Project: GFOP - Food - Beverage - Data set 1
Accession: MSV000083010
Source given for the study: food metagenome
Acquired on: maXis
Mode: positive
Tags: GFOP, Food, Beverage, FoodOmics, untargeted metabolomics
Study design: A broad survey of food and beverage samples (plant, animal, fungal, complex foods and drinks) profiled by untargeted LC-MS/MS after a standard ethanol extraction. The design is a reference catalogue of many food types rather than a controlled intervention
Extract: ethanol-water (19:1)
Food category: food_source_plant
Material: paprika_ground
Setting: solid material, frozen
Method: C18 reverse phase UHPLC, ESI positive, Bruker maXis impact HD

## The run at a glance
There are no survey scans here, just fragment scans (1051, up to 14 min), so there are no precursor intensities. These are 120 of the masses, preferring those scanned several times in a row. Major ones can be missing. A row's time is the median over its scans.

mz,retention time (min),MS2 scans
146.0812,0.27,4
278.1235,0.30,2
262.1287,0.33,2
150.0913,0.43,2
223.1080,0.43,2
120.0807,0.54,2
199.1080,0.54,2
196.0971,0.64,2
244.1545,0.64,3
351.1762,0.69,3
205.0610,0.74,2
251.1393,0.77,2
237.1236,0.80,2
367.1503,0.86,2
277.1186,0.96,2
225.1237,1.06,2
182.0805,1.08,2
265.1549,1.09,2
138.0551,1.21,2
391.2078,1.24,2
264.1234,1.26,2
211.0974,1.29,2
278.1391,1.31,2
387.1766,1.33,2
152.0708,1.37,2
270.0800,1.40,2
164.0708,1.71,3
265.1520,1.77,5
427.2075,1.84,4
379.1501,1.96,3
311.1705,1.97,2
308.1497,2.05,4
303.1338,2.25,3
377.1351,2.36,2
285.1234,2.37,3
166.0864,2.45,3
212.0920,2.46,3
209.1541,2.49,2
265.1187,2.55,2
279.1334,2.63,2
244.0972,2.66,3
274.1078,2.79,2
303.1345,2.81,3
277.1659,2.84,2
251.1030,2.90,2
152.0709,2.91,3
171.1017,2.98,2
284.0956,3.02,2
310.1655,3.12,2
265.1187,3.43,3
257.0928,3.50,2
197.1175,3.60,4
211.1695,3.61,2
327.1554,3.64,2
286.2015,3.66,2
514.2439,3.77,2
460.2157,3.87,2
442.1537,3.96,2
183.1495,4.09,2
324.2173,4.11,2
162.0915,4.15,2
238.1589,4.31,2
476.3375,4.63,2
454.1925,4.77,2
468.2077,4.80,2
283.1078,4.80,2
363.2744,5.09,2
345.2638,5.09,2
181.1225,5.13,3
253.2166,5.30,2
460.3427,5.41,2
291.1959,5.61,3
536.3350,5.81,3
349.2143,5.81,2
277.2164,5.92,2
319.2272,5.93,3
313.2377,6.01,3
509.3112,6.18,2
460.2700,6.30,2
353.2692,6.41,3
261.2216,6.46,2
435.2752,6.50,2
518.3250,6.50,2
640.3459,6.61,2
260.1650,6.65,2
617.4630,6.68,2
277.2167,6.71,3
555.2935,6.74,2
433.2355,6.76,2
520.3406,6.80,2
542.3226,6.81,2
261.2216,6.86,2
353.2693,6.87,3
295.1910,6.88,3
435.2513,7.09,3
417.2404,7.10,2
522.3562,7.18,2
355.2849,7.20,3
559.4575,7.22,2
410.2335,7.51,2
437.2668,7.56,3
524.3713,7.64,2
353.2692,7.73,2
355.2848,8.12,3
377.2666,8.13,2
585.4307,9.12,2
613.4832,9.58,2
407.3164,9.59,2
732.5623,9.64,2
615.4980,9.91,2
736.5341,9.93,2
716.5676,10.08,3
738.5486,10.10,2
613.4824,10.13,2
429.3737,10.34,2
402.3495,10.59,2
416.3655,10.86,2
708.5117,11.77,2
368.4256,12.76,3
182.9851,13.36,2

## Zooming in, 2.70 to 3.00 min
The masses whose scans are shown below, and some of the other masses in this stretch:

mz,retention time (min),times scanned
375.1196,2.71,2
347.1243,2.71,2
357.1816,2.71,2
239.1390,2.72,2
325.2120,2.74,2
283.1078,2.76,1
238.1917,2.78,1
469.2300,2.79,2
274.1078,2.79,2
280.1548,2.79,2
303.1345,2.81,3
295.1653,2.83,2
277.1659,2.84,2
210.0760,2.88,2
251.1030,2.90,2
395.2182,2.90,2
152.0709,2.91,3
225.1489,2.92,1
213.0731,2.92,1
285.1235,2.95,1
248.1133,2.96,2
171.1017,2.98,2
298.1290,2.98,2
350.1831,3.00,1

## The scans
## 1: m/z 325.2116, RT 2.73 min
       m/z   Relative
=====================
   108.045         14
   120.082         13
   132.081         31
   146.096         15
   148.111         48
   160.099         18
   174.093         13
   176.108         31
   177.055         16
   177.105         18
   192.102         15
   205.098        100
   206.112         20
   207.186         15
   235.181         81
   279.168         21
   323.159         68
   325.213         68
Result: Small ions: 146.096 C10H12N+, 132.081 C9H10N+, 108.045 C6H6NO+.

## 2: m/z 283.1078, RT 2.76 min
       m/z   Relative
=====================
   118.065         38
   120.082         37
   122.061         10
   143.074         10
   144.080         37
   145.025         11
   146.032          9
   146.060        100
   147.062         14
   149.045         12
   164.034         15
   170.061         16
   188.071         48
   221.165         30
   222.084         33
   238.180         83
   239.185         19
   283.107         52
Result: Ion C16H15N2O3+, likely [M+H]+ of C16H14N2O3; structure open. Confidence 0.78.
Peaks: 283.107 C16H15N2O3+ (precursor); 188.071 C11H10NO2+ (loss of C5H5NO); 170.061 C11H8NO+; 164.034 C8H6NO3+; 146.060 C9H8NO+; 144.080 C10H10N+; 122.061 C7H8NO+; 118.065 C8H8N+

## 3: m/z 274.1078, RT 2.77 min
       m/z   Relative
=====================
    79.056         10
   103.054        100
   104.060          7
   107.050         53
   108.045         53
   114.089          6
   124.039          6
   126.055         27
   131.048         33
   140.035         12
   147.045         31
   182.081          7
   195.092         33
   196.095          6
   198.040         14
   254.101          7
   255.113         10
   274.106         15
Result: Ion C15H16NO4+, likely [M+H]+ of C15H15NO4; structure open. Confidence 0.72.
Peaks: 274.106 C15H16NO4+ (precursor); 182.081 C9H12NO3+ (loss of C6H4O); 147.045 C9H7O2+; 140.035 C6H6NO3+; 131.048 C9H7O+; 126.055 C6H8NO2+; 124.039 C6H6NO2+; 108.045 C6H6NO+; 107.050 C7H7O+; 103.054 C8H7+

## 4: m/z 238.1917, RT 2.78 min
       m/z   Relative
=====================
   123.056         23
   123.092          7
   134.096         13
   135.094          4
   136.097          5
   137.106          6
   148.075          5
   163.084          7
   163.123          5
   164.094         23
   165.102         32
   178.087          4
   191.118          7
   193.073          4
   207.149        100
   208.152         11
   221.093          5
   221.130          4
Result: Ion formula probably C13H24N3O+. Confidence 0.56.
Peaks: 207.149 C12H19N2O+ (loss of CH5N); 165.102 C9H13N2O+ (loss of C4H11N); 164.094 C9H12N2O+•; 163.123 C10H15N2+ (loss of C3H9NO); 134.096 C9H12N+; 123.092 C7H11N2+; 123.056 C6H7N2O+

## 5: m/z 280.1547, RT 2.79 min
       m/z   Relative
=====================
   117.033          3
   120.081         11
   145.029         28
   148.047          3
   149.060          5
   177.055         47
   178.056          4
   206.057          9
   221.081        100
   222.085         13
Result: [M]+ of C15H22NO4, probably Feruloylcholine, COc1cc(C=CC(=O)OCC[N+](C)(C)C)ccc1O. Confidence 0.77. Likely class: Cinnamic acids and derivatives.
Peaks: 221.081 C12H13O4+ (*CCOC(=O)C=Cc1ccc(O)c(OC)c1); 177.055 C10H9O3+ feruloyl acylium; 149.060 C9H9O2+ (*C=Cc1ccc(O)c(OC)c1); 145.029 C9H5O2+; 120.081 C8H10N+
Ranked candidates for C15H22NO4 [M]+: Feruloylcholine, COc1cc(C=CC(=O)OCC[N+](C)(C)C)ccc1O (0.77); COc1ccc(C=CC(=O)OCC[N+](C)(C)C)cc1O (0.05); not listed (0.18)

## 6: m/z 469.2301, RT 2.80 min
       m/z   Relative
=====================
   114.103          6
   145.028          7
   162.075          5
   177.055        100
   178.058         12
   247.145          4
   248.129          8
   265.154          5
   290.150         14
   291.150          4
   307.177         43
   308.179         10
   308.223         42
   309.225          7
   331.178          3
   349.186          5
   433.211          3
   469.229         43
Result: Ion C21H33N4O8+, likely [M+H]+ of C21H32N4O8; structure open. Confidence 0.75.
Peaks: 469.229 C21H33N4O8+ (precursor); 308.223 C18H30NO3+; 307.177 C15H23N4O3+; 290.150 C15H20N3O3+; 265.154 C14H21N2O3+; 248.129 C14H18NO3+; 177.055 C10H9O3+; 162.075 C6H12NO4+; 145.028 C9H5O2+; 114.103 C5H12N3+

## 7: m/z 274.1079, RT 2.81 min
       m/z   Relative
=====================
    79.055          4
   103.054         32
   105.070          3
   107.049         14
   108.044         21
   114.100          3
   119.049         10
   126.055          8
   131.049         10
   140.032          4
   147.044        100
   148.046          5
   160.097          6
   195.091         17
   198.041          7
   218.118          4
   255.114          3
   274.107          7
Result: Ion C15H16NO4+, likely [M+H]+ of C15H15NO4; structure open. Confidence 0.72.
Peaks: 274.107 C15H16NO4+ (precursor); 218.118 C13H16NO2+ (loss of C2O2); 147.044 C9H7O2+; 131.049 C9H7O+; 126.055 C6H8NO2+; 119.049 C8H7O+; 108.044 C6H6NO+; 107.049 C7H7O+; 103.054 C8H7+; 79.055 C6H7+

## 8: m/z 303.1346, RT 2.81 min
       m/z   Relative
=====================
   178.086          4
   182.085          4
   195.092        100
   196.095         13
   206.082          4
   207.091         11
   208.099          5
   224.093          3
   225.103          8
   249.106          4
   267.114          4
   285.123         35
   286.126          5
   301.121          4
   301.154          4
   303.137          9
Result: [M+H]+ of C16H18N2O4; best candidate, uncertain: Aspergillspin B, OCC(O)C(O)CC(O)c1nccc2c1[nH]c1ccccc12. Confidence 0.61. Likely class: Harmala alkaloids.
Peaks: 303.137 C16H19N2O4+ (precursor); 285.123 C16H17N2O3+ (loss of H2O); 225.103 C14H13N2O+ (loss of C2H6O3); 207.091 C14H11N2+; 206.082 C11H12NO3+ (loss of C5H7NO); 195.092 C13H11N2+
Ranked candidates for C16H18N2O4 [M+H]+: Aspergillspin B, OCC(O)C(O)CC(O)c1nccc2c1[nH]c1ccccc12 (0.61); not listed (0.39)

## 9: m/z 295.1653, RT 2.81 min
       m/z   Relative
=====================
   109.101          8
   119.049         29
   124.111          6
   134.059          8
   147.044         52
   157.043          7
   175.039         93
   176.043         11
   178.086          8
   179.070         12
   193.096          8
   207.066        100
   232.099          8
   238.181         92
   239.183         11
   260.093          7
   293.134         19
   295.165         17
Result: Ion formula probably C15H23N2O4+. Much of the strong signal is not assigned to this ion.

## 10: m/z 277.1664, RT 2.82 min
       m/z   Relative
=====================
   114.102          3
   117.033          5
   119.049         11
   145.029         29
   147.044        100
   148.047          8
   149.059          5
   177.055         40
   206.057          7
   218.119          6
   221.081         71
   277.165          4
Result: [M+H]+ of C14H20N4O2; best candidate, uncertain: Coumaroyl agmatine, NC(N)=NCCCCNC(=O)C=Cc1ccc(O)cc1. Confidence 0.67. Likely class: Cinnamic acids and derivatives.
Peaks: 277.165 C14H21N4O2+ (precursor); 149.059 C9H9O2+; 147.044 C9H7O2+; 145.029 C9H5O2+; 119.049 C8H7O+; 117.033 C8H5O+
Ranked candidates for C14H20N4O2 [M+H]+: Coumaroyl agmatine, NC(N)=NCCCCNC(=O)C=Cc1ccc(O)cc1 (0.67); not listed (0.33)

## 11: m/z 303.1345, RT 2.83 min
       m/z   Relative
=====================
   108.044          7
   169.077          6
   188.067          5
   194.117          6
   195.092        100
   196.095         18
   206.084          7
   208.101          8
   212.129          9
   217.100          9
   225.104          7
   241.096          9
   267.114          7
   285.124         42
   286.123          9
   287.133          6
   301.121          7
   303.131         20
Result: [M+H]+ of C16H18N2O4; best candidate, uncertain: Aspergillspin B, OCC(O)C(O)CC(O)c1nccc2c1[nH]c1ccccc12. Confidence 0.57. Likely class: Harmala alkaloids.
Peaks: 303.131 C16H19N2O4+ (precursor); 285.124 C16H17N2O3+ (loss of H2O); 267.114 C16H15N2O2+ (loss of 2 H2O); 195.092 C13H11N2+; 169.077 C11H9N2+; 108.044 C6H6NO+
Ranked candidates for C16H18N2O4 [M+H]+: Aspergillspin B, OCC(O)C(O)CC(O)c1nccc2c1[nH]c1ccccc12 (0.57); not listed (0.43)

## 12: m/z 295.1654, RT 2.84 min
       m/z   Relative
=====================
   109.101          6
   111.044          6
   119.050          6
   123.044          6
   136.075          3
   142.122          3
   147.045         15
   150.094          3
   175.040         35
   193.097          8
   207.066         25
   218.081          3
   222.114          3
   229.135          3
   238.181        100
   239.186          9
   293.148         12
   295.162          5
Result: Ion formula probably C15H23N2O4+. Much of the strong signal is not assigned to this ion.

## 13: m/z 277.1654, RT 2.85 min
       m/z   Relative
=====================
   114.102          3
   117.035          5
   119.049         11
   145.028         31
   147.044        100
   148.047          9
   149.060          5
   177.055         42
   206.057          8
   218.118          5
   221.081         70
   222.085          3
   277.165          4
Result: [M+H]+ of C14H20N4O2; best candidate, uncertain: Coumaroyl agmatine, NC(N)=NCCCCNC(=O)C=Cc1ccc(O)cc1. Confidence 0.62. Likely class: Cinnamic acids and derivatives. A better scan would help confirm this.
Peaks: 277.165 C14H21N4O2+ (precursor); 218.118 C13H16NO2+ (loss of CH5N3); 149.060 C9H9O2+; 147.044 C9H7O2+; 145.028 C9H5O2+; 119.049 C8H7O+; 117.035 C8H5O+
Ranked candidates for C14H20N4O2 [M+H]+: Coumaroyl agmatine, NC(N)=NCCCCNC(=O)C=Cc1ccc(O)cc1 (0.62); not listed (0.38)

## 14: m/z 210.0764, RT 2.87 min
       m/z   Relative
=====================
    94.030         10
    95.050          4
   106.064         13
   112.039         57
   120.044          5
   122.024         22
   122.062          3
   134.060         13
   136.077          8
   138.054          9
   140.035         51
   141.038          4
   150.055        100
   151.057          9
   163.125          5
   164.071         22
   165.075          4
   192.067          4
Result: The ion is C10H12NO4+. This ion alone may not settle the call. Confidence 0.94.
Peaks: 164.071 C9H10NO2+ (loss of CH2O2); 150.055 C8H8NO2+ (loss of C2H4O2); 140.035 C6H6NO3+ (loss of C4H6O); 136.077 C8H10NO+ (loss of C2H2O3); 134.060 C8H8NO+ (loss of C2H4O3); 122.024 C6H4NO2+ (loss of C4H8O2); 120.044 C7H6NO+ (loss of C3H6O3); 112.039 C5H6NO2+ (loss of C5H6O2); 94.030 C5H4NO+

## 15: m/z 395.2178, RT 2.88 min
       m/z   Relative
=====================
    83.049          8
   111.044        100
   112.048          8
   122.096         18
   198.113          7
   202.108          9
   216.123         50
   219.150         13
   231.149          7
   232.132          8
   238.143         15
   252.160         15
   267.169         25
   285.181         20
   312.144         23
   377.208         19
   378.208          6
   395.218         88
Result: Ion C20H31N2O6+, likely [M+H]+ of C20H30N2O6; structure open. Confidence 0.90.
Peaks: 395.218 C20H31N2O6+ (precursor); 377.208 C20H29N2O5+ (loss of H2O); 312.144 C15H22NO6+ (loss of C5H9N); 285.181 C14H25N2O4+; 267.169 C14H23N2O3+; 252.160 C14H22NO3+; 238.143 C13H20NO3+; 231.149 C14H19N2O+; 219.150 C13H19N2O+; 216.123 C10H18NO4+; 202.108 C9H16NO4+; 198.113 C10H16NO3+; 122.096 C8H12N+; 111.044 C6H7O2+; 83.049 C5H7O+

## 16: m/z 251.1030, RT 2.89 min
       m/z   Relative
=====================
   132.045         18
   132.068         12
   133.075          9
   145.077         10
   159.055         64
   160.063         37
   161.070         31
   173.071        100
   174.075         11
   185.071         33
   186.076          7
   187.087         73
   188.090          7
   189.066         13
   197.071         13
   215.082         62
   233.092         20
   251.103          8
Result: Ion C12H15N2O4+, likely [M+H]+ of C12H14N2O4; structure open. Confidence 0.99.
Peaks: 251.103 C12H15N2O4+ (precursor); 233.092 C12H13N2O3+ (loss of H2O); 215.082 C12H11N2O2+ (loss of 2 H2O); 197.071 C12H9N2O+ (loss of 3 H2O); 189.066 C10H9N2O2+ (loss of C2H6O2); 187.087 C11H11N2O+ (loss of CH2O2 + H2O); 185.071 C11H9N2O+; 173.071 C10H9N2O+ (loss of C2H6O3); 161.070 C9H9N2O+ (loss of C3H6O3); 160.063 C9H8N2O+•; 159.055 C9H7N2O+ (loss of C3H8O3); 145.077 C9H9N2+; 133.075 C8H9N2+; 132.068 C8H8N2+•; 132.045 C8H6NO+
Ranked candidates for C12H14N2O4 [M+H]+: 2-(furan-2-yl)-5-(2S,3S,4-trihydroxybutyl)pyrazine, OCC(O)C(O)Cc1cnc(-c2ccco2)cn1 (0.18); 2-(furan-2-yl)-6-(2S,3S,4-trihydroxybutyl)pyrazine, OCC(O)C(O)Cc1cncc(-c2ccco2)n1 (0.12); OCC(O)C(O)C(O)c1cnc2ccccc2n1 (0.05); not listed (0.65)

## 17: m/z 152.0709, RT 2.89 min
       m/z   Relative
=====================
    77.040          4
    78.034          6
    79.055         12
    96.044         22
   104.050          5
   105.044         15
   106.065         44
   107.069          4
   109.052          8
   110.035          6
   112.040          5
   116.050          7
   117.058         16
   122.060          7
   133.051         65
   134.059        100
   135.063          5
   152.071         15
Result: Ion C8H10NO2+, likely [M+H]+ of C8H9NO2; structure open. Confidence 0.95.
Peaks: 152.071 C8H10NO2+ (precursor); 133.051 C8H7NO+•; 122.060 C7H8NO+ (loss of CH2O); 117.058 C8H7N+•; 116.050 C8H6N+ (loss of 2 H2O); 112.040 C5H6NO2+ (loss of C3H4); 106.065 C7H8N+ (loss of CH2O2); 104.050 C7H6N+ (loss of CH4O2); 96.044 C5H6NO+ (loss of C3H4O); 79.055 C6H7+ (loss of C2H3NO2); 78.034 C5H4N+ (loss of C3H6O2)
Ranked candidates for C8H9NO2 [M+H]+: 2-(3-hydroxyprop-1-enyl)pyridin-3-ol, OCC=Cc1ncccc1O (0.08); 1-(3-hydroxy-2-pyridinyl)propan-1-one, CCC(=O)c1ncccc1O (0.04); 6-(3-hydroxyprop-1-enyl)pyridin-3-ol, OCC=Cc1ccc(O)cn1 (0.04); not listed (0.84)

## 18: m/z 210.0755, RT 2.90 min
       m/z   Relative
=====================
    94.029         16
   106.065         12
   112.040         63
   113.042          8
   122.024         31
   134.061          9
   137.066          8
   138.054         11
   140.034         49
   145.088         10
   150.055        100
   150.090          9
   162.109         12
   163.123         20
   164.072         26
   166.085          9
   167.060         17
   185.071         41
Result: Ion formula probably C10H12NO4+. This ion alone may not settle the call. Confidence 0.58.
Peaks: 164.072 C9H10NO2+ (loss of CH2O2); 150.055 C8H8NO2+ (loss of C2H4O2); 140.034 C6H6NO3+ (loss of C4H6O); 134.061 C8H8NO+ (loss of C2H4O3); 122.024 C6H4NO2+ (loss of C4H8O2); 112.040 C5H6NO2+ (loss of C5H6O2); 106.065 C7H8N+; 94.029 C5H4NO+

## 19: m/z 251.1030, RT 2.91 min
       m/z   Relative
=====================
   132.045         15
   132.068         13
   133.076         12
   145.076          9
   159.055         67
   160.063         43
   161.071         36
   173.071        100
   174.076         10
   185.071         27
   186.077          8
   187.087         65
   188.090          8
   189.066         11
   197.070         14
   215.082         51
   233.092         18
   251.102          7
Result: Ion C12H15N2O4+, likely [M+H]+ of C12H14N2O4; structure open. Confidence 0.99.
Peaks: 251.102 C12H15N2O4+ (precursor); 233.092 C12H13N2O3+ (loss of H2O); 215.082 C12H11N2O2+ (loss of 2 H2O); 197.070 C12H9N2O+ (loss of 3 H2O); 189.066 C10H9N2O2+ (loss of C2H6O2); 187.087 C11H11N2O+ (loss of CH2O2 + H2O); 185.071 C11H9N2O+; 173.071 C10H9N2O+ (loss of C2H6O3); 161.071 C9H9N2O+ (loss of C3H6O3); 160.063 C9H8N2O+•; 159.055 C9H7N2O+ (loss of C3H8O3); 145.076 C9H9N2+; 133.076 C8H9N2+; 132.068 C8H8N2+•; 132.045 C8H6NO+
Ranked candidates for C12H14N2O4 [M+H]+: 2-(furan-2-yl)-5-(2S,3S,4-trihydroxybutyl)pyrazine, OCC(O)C(O)Cc1cnc(-c2ccco2)cn1 (0.18); 2-(furan-2-yl)-6-(2S,3S,4-trihydroxybutyl)pyrazine, OCC(O)C(O)Cc1cncc(-c2ccco2)n1 (0.12); OCC(O)C(O)C(O)c1cnc2ccccc2n1 (0.05); not listed (0.65)

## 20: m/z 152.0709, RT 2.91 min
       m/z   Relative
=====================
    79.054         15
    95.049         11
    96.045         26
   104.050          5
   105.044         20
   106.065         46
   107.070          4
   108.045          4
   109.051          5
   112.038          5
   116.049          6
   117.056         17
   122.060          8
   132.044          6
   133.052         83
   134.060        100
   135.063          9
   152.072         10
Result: The ion is C8H10NO2+. Confidence 1.00.
Peaks: 152.072 C8H10NO2+ (precursor); 134.060 C8H8NO+ (loss of H2O); 133.052 C8H7NO+•; 122.060 C7H8NO+ (loss of CH2O); 117.056 C8H7N+•; 116.049 C8H6N+ (loss of 2 H2O); 106.065 C7H8N+ (loss of CH2O2); 104.050 C7H6N+ (loss of CH4O2); 96.045 C5H6NO+ (loss of C3H4O); 95.049 C6H7O+ (loss of C2H3NO); 79.054 C6H7+ (loss of C2H3NO2)

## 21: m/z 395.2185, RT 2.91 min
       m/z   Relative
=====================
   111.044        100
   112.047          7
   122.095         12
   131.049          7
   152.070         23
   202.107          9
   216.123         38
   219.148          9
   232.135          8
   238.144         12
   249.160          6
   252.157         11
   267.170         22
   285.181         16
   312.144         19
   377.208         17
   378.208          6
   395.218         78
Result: Ion C20H31N2O6+, likely [M+H]+ of C20H30N2O6; structure open. Confidence 0.88.
Peaks: 395.218 C20H31N2O6+ (precursor); 377.208 C20H29N2O5+ (loss of H2O); 312.144 C15H22NO6+ (loss of C5H9N); 285.181 C14H25N2O4+; 267.170 C14H23N2O3+; 249.160 C14H21N2O2+; 238.144 C13H20NO3+; 216.123 C10H18NO4+; 202.107 C9H16NO4+; 152.070 C8H10NO2+; 131.049 C9H7O+; 111.044 C6H7O2+

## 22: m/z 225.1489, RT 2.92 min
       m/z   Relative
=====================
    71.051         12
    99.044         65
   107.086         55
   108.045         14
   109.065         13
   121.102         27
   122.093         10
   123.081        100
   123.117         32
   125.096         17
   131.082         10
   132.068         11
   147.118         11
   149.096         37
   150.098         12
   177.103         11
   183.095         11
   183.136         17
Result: The ion is C13H21O3+. Confidence 1.00.
Peaks: 149.096 C10H13O+ (loss of C3H8O2); 147.118 C11H15+ (loss of C2H6O3); 125.096 C8H13O+; 123.117 C9H15+; 123.081 C8H11O+; 121.102 C9H13+; 109.065 C7H9O+; 107.086 C8H11+; 99.044 C5H7O2+

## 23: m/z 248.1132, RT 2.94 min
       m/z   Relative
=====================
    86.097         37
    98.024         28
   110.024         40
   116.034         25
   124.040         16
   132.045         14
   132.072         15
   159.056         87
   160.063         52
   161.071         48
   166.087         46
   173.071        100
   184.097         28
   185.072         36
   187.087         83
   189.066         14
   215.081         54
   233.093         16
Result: Ion formula probably C10H18NO6+. Much of the strong signal is not assigned to this ion.

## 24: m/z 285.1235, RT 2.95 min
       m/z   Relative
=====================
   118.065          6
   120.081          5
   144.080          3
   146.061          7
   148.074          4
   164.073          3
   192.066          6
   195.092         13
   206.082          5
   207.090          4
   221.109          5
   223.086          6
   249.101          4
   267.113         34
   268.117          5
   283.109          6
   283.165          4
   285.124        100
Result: Ion C16H17N2O3+, likely [M+H]+ of C16H16N2O3; structure open. Confidence 0.91.
Peaks: 285.124 C16H17N2O3+ (precursor); 267.113 C16H15N2O2+ (loss of H2O); 223.086 C14H11N2O+ (loss of C2H6O2); 207.090 C11H13NO3+•; 206.082 C11H12NO3+ (loss of C5H5N); 195.092 C13H11N2+ (loss of C3H6O3); 192.066 C10H10NO3+ (loss of C6H7N); 146.061 C9H8NO+; 144.080 C10H10N+; 120.081 C8H10N+; 118.065 C8H8N+
Ranked candidates for C16H16N2O3 [M+H]+: 5-(9H-pyrido[3,4-b]indol-1-yl)pent-4-ene-1,2,3-triol, OCC(O)C(O)C=Cc1nccc2c1[nH]c1ccccc12 (0.09); CC1OC(=O)C2=C1N1CCc3ccccc3C1CC2=NO (0.04); not listed (0.87)

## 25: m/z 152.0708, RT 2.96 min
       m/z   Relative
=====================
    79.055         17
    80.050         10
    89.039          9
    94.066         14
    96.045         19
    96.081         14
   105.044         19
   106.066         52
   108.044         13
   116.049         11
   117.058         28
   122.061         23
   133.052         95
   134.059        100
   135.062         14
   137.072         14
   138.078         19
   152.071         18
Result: Ion formula probably C8H10NO2+. May be an in-source fragment. Confidence 0.64.
Peaks: 152.071 C8H10NO2+ (precursor); 134.059 C8H8NO+ (loss of H2O); 133.052 C8H7NO+•; 122.061 C7H8NO+ (loss of CH2O); 117.058 C8H7N+•; 116.049 C8H6N+ (loss of 2 H2O); 108.044 C6H6NO+ (loss of C2H4O); 106.066 C7H8N+ (loss of CH2O2); 96.081 C6H10N+ (loss of C2O2); 96.045 C5H6NO+ (loss of C3H4O); 94.066 C6H8N+ (loss of C2H2O2); 89.039 C7H5+ (loss of CH5NO2); 80.050 C5H6N+ (loss of C3H4O2); 79.055 C6H7+ (loss of C2H3NO2)

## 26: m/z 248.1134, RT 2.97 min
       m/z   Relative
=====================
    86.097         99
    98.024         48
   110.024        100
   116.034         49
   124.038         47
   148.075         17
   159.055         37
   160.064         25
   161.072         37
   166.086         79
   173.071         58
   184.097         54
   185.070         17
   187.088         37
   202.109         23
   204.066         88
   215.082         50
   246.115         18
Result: Ion formula probably C10H18NO6+.

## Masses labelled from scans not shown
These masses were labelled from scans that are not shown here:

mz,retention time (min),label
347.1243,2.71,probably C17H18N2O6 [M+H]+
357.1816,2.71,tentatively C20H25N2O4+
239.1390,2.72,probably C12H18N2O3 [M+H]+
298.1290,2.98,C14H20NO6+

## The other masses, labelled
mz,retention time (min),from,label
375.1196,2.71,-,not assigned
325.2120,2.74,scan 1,not assigned
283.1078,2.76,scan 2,probably C16H14N2O3 [M+H]+
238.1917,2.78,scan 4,tentatively C13H24N3O+
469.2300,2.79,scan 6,probably C21H32N4O8 [M+H]+
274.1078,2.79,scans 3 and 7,probably C15H15NO4 [M+H]+
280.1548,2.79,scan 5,"likely Feruloylcholine, C15H22NO4 [M]+"
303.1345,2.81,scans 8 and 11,"tentatively Aspergillspin B, C16H18N2O4 [M+H]+"
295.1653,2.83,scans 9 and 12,tentatively C15H23N2O4+ (the spectrum may be mixed)
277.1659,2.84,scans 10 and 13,"tentatively Coumaroyl agmatine, C14H20N4O2 [M+H]+"
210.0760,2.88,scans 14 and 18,probably C10H12NO4+
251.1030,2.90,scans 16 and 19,probably C12H14N2O4 [M+H]+
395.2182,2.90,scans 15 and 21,probably C20H30N2O6 [M+H]+
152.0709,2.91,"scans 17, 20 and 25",probably C8H9NO2 [M+H]+
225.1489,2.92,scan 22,C13H21O3+
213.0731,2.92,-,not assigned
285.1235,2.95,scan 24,probably C16H16N2O3 [M+H]+
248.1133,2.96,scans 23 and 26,tentatively C10H18NO6+ (the spectrum may be mixed)
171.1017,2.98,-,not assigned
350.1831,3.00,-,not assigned